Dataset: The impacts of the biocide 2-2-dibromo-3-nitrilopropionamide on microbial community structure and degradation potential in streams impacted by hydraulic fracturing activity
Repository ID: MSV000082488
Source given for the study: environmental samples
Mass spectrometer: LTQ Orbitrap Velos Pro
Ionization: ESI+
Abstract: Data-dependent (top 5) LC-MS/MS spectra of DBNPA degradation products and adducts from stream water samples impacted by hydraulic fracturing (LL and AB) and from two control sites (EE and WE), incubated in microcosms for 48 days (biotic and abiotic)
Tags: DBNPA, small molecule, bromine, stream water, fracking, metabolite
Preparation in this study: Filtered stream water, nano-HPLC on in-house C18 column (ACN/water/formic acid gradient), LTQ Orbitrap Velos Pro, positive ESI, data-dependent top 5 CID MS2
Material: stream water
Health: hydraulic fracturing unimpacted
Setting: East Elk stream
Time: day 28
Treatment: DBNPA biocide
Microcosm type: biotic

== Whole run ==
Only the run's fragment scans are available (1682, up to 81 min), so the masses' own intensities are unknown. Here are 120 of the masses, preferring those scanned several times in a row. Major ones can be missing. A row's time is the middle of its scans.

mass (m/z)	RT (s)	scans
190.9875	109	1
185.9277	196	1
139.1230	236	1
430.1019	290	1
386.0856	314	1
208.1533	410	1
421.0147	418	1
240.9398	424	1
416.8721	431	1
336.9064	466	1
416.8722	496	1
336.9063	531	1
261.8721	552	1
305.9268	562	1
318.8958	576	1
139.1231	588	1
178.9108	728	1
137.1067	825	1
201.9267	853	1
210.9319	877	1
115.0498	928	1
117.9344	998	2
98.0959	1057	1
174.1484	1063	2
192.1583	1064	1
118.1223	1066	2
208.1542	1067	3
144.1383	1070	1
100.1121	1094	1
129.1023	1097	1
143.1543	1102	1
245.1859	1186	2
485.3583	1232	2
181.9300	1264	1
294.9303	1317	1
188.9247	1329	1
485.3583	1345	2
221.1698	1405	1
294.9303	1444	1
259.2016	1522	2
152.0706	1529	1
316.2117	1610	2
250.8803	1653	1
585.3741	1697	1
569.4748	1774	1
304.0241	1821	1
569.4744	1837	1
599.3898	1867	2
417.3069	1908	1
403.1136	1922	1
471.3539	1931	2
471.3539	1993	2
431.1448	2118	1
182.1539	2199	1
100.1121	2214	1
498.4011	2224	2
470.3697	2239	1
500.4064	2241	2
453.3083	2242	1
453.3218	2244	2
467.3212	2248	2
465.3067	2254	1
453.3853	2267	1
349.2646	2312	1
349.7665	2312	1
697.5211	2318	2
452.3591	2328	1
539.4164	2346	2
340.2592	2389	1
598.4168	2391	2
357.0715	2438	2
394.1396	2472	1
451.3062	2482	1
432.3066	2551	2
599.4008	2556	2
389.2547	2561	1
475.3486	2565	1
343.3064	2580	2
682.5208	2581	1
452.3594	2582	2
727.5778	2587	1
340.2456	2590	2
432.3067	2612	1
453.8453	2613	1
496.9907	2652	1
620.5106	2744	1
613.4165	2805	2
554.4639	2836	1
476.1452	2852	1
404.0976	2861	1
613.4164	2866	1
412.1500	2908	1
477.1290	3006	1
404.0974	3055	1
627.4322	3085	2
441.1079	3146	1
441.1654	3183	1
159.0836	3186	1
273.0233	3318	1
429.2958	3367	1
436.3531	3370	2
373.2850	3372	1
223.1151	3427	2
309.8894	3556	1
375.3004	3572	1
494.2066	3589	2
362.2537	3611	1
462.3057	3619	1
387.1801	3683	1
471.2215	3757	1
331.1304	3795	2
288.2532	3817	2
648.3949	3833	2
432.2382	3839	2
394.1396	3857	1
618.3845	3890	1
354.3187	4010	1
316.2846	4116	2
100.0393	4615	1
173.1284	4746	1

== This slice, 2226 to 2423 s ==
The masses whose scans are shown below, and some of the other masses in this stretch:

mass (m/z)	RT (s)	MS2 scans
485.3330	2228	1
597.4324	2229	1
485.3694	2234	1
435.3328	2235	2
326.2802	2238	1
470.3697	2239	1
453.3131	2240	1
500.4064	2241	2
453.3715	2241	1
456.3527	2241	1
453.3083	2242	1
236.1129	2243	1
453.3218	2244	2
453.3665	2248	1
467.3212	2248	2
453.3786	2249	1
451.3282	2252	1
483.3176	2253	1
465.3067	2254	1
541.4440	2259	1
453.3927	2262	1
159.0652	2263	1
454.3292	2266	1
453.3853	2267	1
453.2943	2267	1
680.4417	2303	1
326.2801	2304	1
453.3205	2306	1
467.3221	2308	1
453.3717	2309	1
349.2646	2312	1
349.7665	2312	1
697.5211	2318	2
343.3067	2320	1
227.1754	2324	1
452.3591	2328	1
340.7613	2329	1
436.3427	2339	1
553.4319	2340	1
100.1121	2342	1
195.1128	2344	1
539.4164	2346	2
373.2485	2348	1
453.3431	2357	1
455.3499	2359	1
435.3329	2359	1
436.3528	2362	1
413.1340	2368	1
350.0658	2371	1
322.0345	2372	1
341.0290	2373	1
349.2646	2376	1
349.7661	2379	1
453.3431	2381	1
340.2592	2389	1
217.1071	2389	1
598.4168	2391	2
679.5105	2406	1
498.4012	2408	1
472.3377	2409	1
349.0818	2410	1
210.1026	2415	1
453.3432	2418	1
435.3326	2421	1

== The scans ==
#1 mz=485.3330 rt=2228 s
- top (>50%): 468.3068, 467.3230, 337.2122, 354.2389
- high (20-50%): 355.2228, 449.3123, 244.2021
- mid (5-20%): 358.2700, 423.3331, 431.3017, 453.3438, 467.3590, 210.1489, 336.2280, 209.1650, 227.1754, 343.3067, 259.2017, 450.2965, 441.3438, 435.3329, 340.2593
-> C24H45N4O6+; most likely C24H44N4O6 as [M+H]+. No structure assigned.
Annotated peaks: 468.3068 C24H42N3O6+ (NH3 lost) | 467.3230 C24H43N4O5+ (H2O lost) | 450.2965 C24H40N3O5+ (H2O + NH3 lost) | 449.3123 C24H41N4O4+ (2 H2O lost) | 441.3438 C23H45N4O4+ (CO2 lost) | 431.3017 C24H39N4O3+ (3 H2O lost) | 423.3331 C23H43N4O3+ (CH2O3 lost) | 358.2700 C18H36N3O4+ (C6H9NO2 lost) | 355.2228 C18H31N2O5+ (C6H14N2O lost) | 354.2389 C18H32N3O4+ (C6H13NO2 lost) | 343.3067 C18H39N4O2+ (C6H6O4 lost) | 340.2593 C18H34N3O3+ (C6H11NO3 lost) | 337.2122 C18H29N2O4+ (C6H16N2O2 lost) | 336.2280 C18H30N3O3+ (C6H15NO3 lost) | 259.2017 C13H27N2O3+ | 244.2021 C12H26N3O2+ | 227.1754 C12H23N2O2+ | 210.1489 C12H20NO2+ | 209.1650 C12H21N2O+

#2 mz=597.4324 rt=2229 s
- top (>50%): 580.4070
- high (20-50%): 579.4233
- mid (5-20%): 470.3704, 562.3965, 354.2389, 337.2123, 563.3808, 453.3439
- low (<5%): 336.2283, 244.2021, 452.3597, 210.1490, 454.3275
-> Losses from the precursor: NH3 to 580.4070, H2O to 579.4233, H2O + NH3 to 562.3965.

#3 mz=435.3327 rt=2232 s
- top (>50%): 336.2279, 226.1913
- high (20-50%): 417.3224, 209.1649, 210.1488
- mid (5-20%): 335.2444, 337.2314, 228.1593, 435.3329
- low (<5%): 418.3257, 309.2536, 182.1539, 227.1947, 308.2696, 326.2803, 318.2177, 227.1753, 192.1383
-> Ion formula C24H43N4O3+; adduct and structure open. Possibly formed in the source.
Annotated peaks: 435.3329 C24H43N4O3+ (precursor) | 417.3224 C24H41N4O2+ (H2O lost) | 336.2279 C18H30N3O3+ (C6H13N lost) | 335.2444 C18H31N4O2+ (C6H12O lost) | 309.2536 C18H33N2O2+ (C6H10N2O lost) | 228.1593 C12H22NO3+ | 226.1913 C12H24N3O+ | 210.1488 C12H20NO2+ | 209.1649 C12H21N2O+ | 182.1539 C11H20NO+

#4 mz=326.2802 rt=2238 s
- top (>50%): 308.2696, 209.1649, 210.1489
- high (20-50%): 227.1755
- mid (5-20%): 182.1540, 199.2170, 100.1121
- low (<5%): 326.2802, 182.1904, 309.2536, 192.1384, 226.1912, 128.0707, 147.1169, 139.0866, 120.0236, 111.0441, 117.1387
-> Ion formula C18H36N3O2+; adduct and structure open.
Annotated peaks: 326.2802 C18H36N3O2+ (precursor) | 308.2696 C18H34N3O+ (H2O lost) | 227.1755 C12H23N2O2+ (C6H13N lost) | 210.1489 C12H20NO2+ (C6H16N2 lost) | 209.1649 C12H21N2O+ (C6H15NO lost) | 199.2170 C12H27N2+ (C6H9NO2 lost) | 182.1540 C11H20NO+ (C7H16N2O lost) | 100.1121 C6H14N+
Candidates for C18H35N3O2 [M+H]+, with the chance of each: O=C1CCCCC(=O)NCCCCCCNCCCCCCN1 (in silico) (0.14) | something else (0.86)

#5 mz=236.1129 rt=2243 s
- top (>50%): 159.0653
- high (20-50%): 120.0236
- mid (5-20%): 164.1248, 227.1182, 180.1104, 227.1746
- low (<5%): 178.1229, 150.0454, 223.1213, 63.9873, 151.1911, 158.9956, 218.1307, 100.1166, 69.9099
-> Tentatively triacetin, CC(=O)OCC(COC(C)=O)OC(C)=O or a related isomer (C9H14O6, [M+NH4]+).
Annotated peaks: 159.0653 C7H11O4+ (C2H7NO2 lost)
Candidates for C9H14O6 [M+NH4]+, with the chance of each: triacetin, CC(=O)OCC(COC(C)=O)OC(C)=O (0.44) | something else (0.56)

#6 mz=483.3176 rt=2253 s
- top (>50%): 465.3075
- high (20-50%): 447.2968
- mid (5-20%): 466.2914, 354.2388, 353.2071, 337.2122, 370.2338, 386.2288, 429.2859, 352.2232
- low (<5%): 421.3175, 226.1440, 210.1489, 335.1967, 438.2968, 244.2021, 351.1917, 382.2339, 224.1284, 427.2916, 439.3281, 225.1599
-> C24H43N4O6+; most likely C24H42N4O6 as [M+H]+. No structure assigned.
Annotated peaks: 466.2914 C24H40N3O6+ (NH3 lost) | 465.3075 C24H41N4O5+ (H2O lost) | 447.2968 C24H39N4O4+ (2 H2O lost) | 438.2968 C23H40N3O5+ (CH3NO lost) | 429.2859 C24H37N4O3+ (3 H2O lost) | 421.3175 C23H41N4O3+ (CH2O3 lost) | 386.2288 C18H32N3O6+ (C6H11N lost) | 370.2338 C18H32N3O5+ (C6H11NO lost) | 354.2388 C18H32N3O4+ (C6H11NO2 lost) | 353.2071 C18H29N2O5+ (C6H14N2O lost) | 352.2232 C18H30N3O4+ (C6H13NO2 lost) | 337.2122 C18H29N2O4+ (C6H14N2O2 lost) | 335.1967 C18H27N2O4+ (C6H16N2O2 lost) | 226.1440 C12H20NO3+ | 210.1489 C12H20NO2+

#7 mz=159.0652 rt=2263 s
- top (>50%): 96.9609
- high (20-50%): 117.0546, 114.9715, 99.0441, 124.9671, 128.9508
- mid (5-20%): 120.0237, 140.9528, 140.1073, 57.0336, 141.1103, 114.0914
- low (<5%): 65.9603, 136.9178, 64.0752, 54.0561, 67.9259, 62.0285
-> Tentative composition C7H11O4+. Much of the strong signal is not assigned to this ion.

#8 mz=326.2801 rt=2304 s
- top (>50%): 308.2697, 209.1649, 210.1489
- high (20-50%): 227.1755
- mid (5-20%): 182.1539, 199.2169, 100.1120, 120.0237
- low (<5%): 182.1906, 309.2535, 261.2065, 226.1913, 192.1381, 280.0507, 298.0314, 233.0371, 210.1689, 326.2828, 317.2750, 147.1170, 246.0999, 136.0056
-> Ion formula C18H36N3O2+; adduct and structure open.
Annotated peaks: 326.2828 C18H36N3O2+ (precursor) | 309.2535 C18H33N2O2+ (NH3 lost) | 308.2697 C18H34N3O+ (H2O lost) | 227.1755 C12H23N2O2+ (C6H13N lost) | 210.1489 C12H20NO2+ (C6H16N2 lost) | 209.1649 C12H21N2O+ (C6H15NO lost) | 199.2169 C12H27N2+ (C6H9NO2 lost) | 182.1906 C12H24N+ (C6H12N2O2 lost) | 182.1539 C11H20NO+ (C7H16N2O lost) | 100.1120 C6H14N+
Candidates for C18H35N3O2 [M+H]+, with the chance of each: O=C1CCCCC(=O)NCCCCCCNCCCCCCN1 (in silico) (0.14) | something else (0.86)

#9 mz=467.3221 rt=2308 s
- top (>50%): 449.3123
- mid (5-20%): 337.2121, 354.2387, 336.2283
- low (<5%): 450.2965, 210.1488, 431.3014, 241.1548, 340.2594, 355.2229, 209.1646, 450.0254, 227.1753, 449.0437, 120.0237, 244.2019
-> Ion formula C24H43N4O5+; adduct and structure open.
Annotated peaks: 450.2965 C24H40N3O5+ (NH3 lost) | 449.3123 C24H41N4O4+ (H2O lost) | 354.2387 C18H32N3O4+ (C6H11NO lost) | 337.2121 C18H29N2O4+ (C6H14N2O lost) | 336.2283 C18H30N3O3+ (C6H13NO2 lost)

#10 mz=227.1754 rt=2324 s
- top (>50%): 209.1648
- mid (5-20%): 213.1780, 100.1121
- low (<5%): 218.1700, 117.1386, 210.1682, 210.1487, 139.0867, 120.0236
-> Ion formula C12H23N2O2+; adduct and structure open.
Annotated peaks: 209.1648 C12H21N2O+ (H2O lost) | 100.1121 C6H14N+ (C6H9NO2 lost)

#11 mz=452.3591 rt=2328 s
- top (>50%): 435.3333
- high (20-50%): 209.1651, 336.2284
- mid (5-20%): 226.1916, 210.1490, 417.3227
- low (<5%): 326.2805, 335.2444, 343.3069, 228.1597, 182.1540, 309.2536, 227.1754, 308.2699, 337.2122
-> Tentative composition C24H46N5O3+.
Annotated peaks: 435.3333 C24H43N4O3+ (NH3 lost) | 417.3227 C24H41N4O2+ (H2O + NH3 lost) | 336.2284 C18H30N3O3+ (C6H16N2 lost) | 326.2805 C18H36N3O2+ (C6H10N2O lost) | 226.1916 C12H24N3O+ | 210.1490 C12H20NO2+ | 209.1651 C12H21N2O+

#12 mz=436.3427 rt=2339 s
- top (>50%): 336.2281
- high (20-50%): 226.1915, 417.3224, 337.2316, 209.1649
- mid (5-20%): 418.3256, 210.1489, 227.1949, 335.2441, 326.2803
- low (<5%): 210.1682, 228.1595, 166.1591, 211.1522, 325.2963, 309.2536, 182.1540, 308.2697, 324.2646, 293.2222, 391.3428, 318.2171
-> Formula candidates: C26H46NO4+, score 0.56. If right, neutral C26H45NO4, [M+H]+. If C26H46NO4+: assigned ions: 228.1595 C12H22NO3+, 210.1489 C12H20NO2+.

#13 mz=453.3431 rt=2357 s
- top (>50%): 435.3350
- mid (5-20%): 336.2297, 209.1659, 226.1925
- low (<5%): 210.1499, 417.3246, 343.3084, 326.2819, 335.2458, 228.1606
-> [M+H]+ of C24H44N4O4; best candidate, uncertain: O=C1CCCCC(=O)NCCCCCCNC(=O)CCCCC(=O)NCCCCCCN1. Class: Lactams.
Annotated peaks: 435.3350 C24H43N4O3+ (H2O lost) | 210.1499 C12H20NO2+ | 209.1659 C12H21N2O+
Candidates for C24H44N4O4 [M+H]+, with the chance of each: O=C1CCCCC(=O)NCCCCCCNC(=O)CCCCC(=O)NCCCCCCN1 (0.64) | O=C1CCCCCNC(=O)CCCCCNC(=O)CCCCCNC(=O)CCCCCN1 (0.08) | something else (0.28)

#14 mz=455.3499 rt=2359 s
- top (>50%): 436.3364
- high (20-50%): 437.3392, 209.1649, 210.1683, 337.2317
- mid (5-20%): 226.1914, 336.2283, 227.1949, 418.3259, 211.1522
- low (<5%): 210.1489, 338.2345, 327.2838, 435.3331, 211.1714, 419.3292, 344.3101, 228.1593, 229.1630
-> Tentative composition C24H45N4O4+. What was isolated is the M+2 isotope of that ion.

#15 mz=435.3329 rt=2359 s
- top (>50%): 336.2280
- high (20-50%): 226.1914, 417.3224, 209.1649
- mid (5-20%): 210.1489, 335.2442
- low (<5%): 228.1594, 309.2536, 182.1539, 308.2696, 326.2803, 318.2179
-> Ion formula C24H43N4O3+; adduct and structure open. Another ion of the same compound would help confirm this.
Annotated peaks: 417.3224 C24H41N4O2+ (H2O lost) | 336.2280 C18H30N3O3+ (C6H13N lost) | 335.2442 C18H31N4O2+ (C6H12O lost) | 228.1594 C12H22NO3+ | 226.1914 C12H24N3O+ | 210.1489 C12H20NO2+ | 209.1649 C12H21N2O+

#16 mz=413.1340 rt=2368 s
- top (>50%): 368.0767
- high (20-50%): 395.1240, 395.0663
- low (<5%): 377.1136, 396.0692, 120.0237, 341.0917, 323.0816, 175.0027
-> Losses from the precursor: H2O to 395.1240, C2H7N to 368.0767. Formula candidates: C21H21N2O7+, score 0.65. If right, neutral C21H20N2O7, [M+H]+. If C21H21N2O7+: peaks explained: 395.1240 C21H19N2O6+, 377.1136 C21H17N2O5+, 368.0767 C19H14NO7+.

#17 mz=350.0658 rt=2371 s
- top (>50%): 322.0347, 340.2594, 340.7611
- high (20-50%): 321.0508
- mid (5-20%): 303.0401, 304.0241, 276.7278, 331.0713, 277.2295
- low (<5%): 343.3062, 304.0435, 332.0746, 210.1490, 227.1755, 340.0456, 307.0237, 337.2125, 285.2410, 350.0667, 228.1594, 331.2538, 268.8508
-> Losses from the precursor: C2H4 to 322.0347, C2H6O to 304.0241.

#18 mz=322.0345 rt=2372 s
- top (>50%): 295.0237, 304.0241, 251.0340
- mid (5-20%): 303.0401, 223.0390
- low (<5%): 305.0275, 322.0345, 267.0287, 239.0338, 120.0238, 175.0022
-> Losses from the precursor: H2O to 304.0241, HCN to 295.0237. Formula candidates: C9H12N3O8S+, score 0.27; C12H13NNaO6S+, score 0.10.

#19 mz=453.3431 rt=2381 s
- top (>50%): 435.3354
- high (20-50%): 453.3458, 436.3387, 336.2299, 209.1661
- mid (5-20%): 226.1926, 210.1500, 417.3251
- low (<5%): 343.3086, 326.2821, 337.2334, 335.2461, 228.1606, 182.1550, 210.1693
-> [M+H]+ of C24H44N4O4; best candidate, uncertain: O=C1CCCCC(=O)NCCCCCCNC(=O)CCCCC(=O)NCCCCCCN1. Class: Lactams.
Annotated peaks: 453.3458 C24H45N4O4+ (precursor) | 435.3354 C24H43N4O3+ (H2O lost) | 417.3251 C24H41N4O2+ (2 H2O lost) | 210.1500 C12H20NO2+ | 209.1661 C12H21N2O+
Candidates for C24H44N4O4 [M+H]+, with the chance of each: O=C1CCCCC(=O)NCCCCCCNC(=O)CCCCC(=O)NCCCCCCN1 (0.65) | O=C1CCCCCNC(=O)CCCCCNC(=O)CCCCCNC(=O)CCCCCN1 (0.08) | something else (0.27)

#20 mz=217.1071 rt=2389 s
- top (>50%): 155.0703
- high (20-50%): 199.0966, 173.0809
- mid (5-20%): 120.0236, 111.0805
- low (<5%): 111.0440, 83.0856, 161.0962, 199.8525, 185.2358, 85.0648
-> Tentative composition C10H17O5+. This spectrum alone may not be enough to confirm it.
Annotated peaks: 199.0966 C10H15O4+ (H2O lost) | 173.0809 C8H13O4+ (C2H4O lost) | 155.0703 C8H11O3+ (C2H6O2 lost) | 111.0805 C7H11O+ (C3H6O4 lost) | 111.0440 C6H7O2+ (C4H10O3 lost)
Candidates, with the chance of each: bis(2-hydroxyethyl) hexanedioate, O=C(CCCCC(=O)OCCO)OCCO as [M+H-H2O]+ (0.10) | Lactone G (AA-DEG), O=C1CCCCC(=O)OCCOCCO1 as [M+H]+ (0.10) | 6-[2-(2-hydroxyethoxy)ethoxy]-6-oxohexanoic acid, O=C(O)CCCCC(=O)OCCOCCO as [M+H-H2O]+ (0.07) | something else (0.73)

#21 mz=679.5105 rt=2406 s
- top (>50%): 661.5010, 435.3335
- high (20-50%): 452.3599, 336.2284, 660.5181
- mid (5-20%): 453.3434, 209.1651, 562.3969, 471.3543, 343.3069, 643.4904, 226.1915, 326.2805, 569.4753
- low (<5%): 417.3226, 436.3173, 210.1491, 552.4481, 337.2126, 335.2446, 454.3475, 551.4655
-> [M+H]+ of C36H66N6O6; best candidate, uncertain: O=C1CCCCC(=O)NCCCCCCNC(=O)CCCCC(=O)NCCCCCCNC(=O)CCCCC(=O)NCCCCCCN1.
Annotated peaks: 661.5010 C36H65N6O5+ (H2O lost) | 643.4904 C36H63N6O4+ (2 H2O lost) | 562.3969 C30H52N5O5+ (C6H15NO lost) | 471.3543 C24H47N4O5+ | 453.3434 C24H45N4O4+ | 452.3599 C24H46N5O3+ | 436.3173 C24H42N3O4+ | 435.3335 C24H43N4O3+ | 343.3069 C18H39N4O2+ | 336.2284 C18H30N3O3+ | 326.2805 C18H36N3O2+ | 226.1915 C12H24N3O+ | 210.1491 C12H20NO2+ | 209.1651 C12H21N2O+
Candidates for C36H66N6O6 [M+H]+, with the chance of each: O=C1CCCCC(=O)NCCCCCCNC(=O)CCCCC(=O)NCCCCCCNC(=O)CCCCC(=O)NCCCCCCN1 (0.63) | something else (0.37)

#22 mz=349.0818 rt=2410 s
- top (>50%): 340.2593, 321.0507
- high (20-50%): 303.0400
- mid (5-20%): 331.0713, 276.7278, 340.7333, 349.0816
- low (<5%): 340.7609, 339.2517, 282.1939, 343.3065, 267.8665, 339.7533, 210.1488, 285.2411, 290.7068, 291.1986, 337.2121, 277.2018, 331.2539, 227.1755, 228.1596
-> Losses from the precursor: H2O to 331.0713, C2H4 to 321.0507, C2H6O to 303.0400.

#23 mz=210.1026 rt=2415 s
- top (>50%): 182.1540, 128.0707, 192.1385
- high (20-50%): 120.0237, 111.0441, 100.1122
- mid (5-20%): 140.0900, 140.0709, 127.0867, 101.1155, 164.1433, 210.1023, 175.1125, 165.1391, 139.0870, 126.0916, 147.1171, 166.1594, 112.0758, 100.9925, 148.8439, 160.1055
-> No confident match or formula.

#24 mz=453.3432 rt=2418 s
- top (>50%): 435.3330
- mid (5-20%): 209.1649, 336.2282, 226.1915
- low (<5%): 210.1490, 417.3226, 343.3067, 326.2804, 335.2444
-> [M+H]+ of C24H44N4O4; best candidate, uncertain: O=C1CCCCC(=O)NCCCCCCNC(=O)CCCCC(=O)NCCCCCCN1. Class: Lactams.
Annotated peaks: 435.3330 C24H43N4O3+ (H2O lost) | 336.2282 C18H30N3O3+ (C6H15NO lost) | 226.1915 C12H24N3O+ | 209.1649 C12H21N2O+
Candidates for C24H44N4O4 [M+H]+, with the chance of each: O=C1CCCCC(=O)NCCCCCCNC(=O)CCCCC(=O)NCCCCCCN1 (0.64) | O=C1CCCCCNC(=O)CCCCCNC(=O)CCCCCNC(=O)CCCCCN1 (0.08) | something else (0.28)

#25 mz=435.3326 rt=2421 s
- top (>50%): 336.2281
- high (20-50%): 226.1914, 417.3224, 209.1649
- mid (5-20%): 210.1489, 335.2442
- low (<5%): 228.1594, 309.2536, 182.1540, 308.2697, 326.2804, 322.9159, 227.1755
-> Tentative composition C24H43N4O3+. Possibly formed in the source.
Annotated peaks: 417.3224 C24H41N4O2+ (H2O lost) | 336.2281 C18H30N3O3+ (C6H13N lost) | 335.2442 C18H31N4O2+ (C6H12O lost) | 228.1594 C12H22NO3+ | 226.1914 C12H24N3O+ | 210.1489 C12H20NO2+ | 209.1649 C12H21N2O+

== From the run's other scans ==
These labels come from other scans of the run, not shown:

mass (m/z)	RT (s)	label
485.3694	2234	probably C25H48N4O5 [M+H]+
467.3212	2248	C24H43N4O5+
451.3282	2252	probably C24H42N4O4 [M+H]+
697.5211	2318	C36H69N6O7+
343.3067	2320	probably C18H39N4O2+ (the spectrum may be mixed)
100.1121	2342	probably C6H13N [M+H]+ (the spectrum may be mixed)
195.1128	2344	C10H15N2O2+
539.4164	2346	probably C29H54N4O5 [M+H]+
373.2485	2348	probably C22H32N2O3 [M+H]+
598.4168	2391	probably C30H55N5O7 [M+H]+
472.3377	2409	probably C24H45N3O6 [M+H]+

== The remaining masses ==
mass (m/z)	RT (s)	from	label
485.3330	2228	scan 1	probably C24H44N4O6 [M+H]+
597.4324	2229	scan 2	unlabelled
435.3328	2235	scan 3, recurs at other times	probably C24H43N4O3+ (perhaps background, or a peak's tail)
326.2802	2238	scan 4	C18H36N3O2+
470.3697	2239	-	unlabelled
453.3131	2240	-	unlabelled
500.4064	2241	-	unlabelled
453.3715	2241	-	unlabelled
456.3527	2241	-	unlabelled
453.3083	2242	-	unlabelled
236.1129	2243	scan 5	tentatively triacetin or an isomer, C9H14O6 [M+NH4]+
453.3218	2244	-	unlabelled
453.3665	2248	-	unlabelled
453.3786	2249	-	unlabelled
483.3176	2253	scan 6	probably C24H42N4O6 [M+H]+
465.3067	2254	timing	probably [M+H-H2O]+ of the molecule that gives 483.3176 (C24H42N4O6)
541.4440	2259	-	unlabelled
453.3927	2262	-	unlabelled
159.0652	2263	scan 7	tentatively C7H11O4+ (the spectrum may be mixed)
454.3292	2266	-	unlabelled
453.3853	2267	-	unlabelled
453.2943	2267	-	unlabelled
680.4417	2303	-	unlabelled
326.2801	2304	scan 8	C18H36N3O2+
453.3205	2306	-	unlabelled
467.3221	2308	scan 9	C24H43N4O5+
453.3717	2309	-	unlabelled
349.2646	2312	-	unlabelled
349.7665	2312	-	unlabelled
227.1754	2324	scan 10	C12H23N2O2+
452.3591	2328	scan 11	tentatively C24H46N5O3+
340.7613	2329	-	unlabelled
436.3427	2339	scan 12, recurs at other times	unlabelled (perhaps background, or a peak's tail)
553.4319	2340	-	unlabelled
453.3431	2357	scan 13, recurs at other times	tentatively O=C1CCCCC(=O)NCCCCCCNC(=O)CCCCC(=O)NCCCCCCN1, C24H44N4O4 [M+H]+, usually a lab contaminant (perhaps background, or a peak's tail)
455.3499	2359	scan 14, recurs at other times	perhaps an isotope peak of C24H45N4O4+ (perhaps background, or a peak's tail)
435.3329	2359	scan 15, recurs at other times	probably C24H43N4O3+ (perhaps background, or a peak's tail)
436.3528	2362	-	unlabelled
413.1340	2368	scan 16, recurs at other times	unlabelled (perhaps background, or a peak's tail)
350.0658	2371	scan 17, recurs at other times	unlabelled (perhaps background, or a peak's tail)
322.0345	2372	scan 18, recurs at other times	unlabelled (perhaps background, or a peak's tail)
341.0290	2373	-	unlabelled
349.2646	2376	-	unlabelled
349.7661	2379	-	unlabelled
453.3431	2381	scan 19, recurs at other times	tentatively O=C1CCCCC(=O)NCCCCCCNC(=O)CCCCC(=O)NCCCCCCN1, C24H44N4O4 [M+H]+, usually a lab contaminant (perhaps background, or a peak's tail)
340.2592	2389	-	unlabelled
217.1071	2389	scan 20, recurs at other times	tentatively C10H17O5+ (perhaps background, or a peak's tail)
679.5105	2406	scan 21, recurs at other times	tentatively O=C1CCCCC(=O)NCCCCCCNC(=O)CCCCC(=O)NCCCCCCNC(=O)CCCCC(=O)NCCCCCCN1, C36H66N6O6 [M+H]+, usually a lab contaminant (perhaps background, or a peak's tail)
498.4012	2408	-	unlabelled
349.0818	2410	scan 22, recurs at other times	unlabelled (perhaps background, or a peak's tail)
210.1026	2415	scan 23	unlabelled
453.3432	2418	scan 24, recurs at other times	tentatively O=C1CCCCC(=O)NCCCCCCNC(=O)CCCCC(=O)NCCCCCCN1, C24H44N4O4 [M+H]+, usually a lab contaminant (perhaps background, or a peak's tail)
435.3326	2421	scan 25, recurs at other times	tentatively C24H43N4O3+ (perhaps background, or a peak's tail)

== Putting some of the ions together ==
- At 2253 s, 2 masses probably come from one molecule, C24H42N4O6: 483.3176 [M+H]+ and 465.3067 [M+H-H2O]+.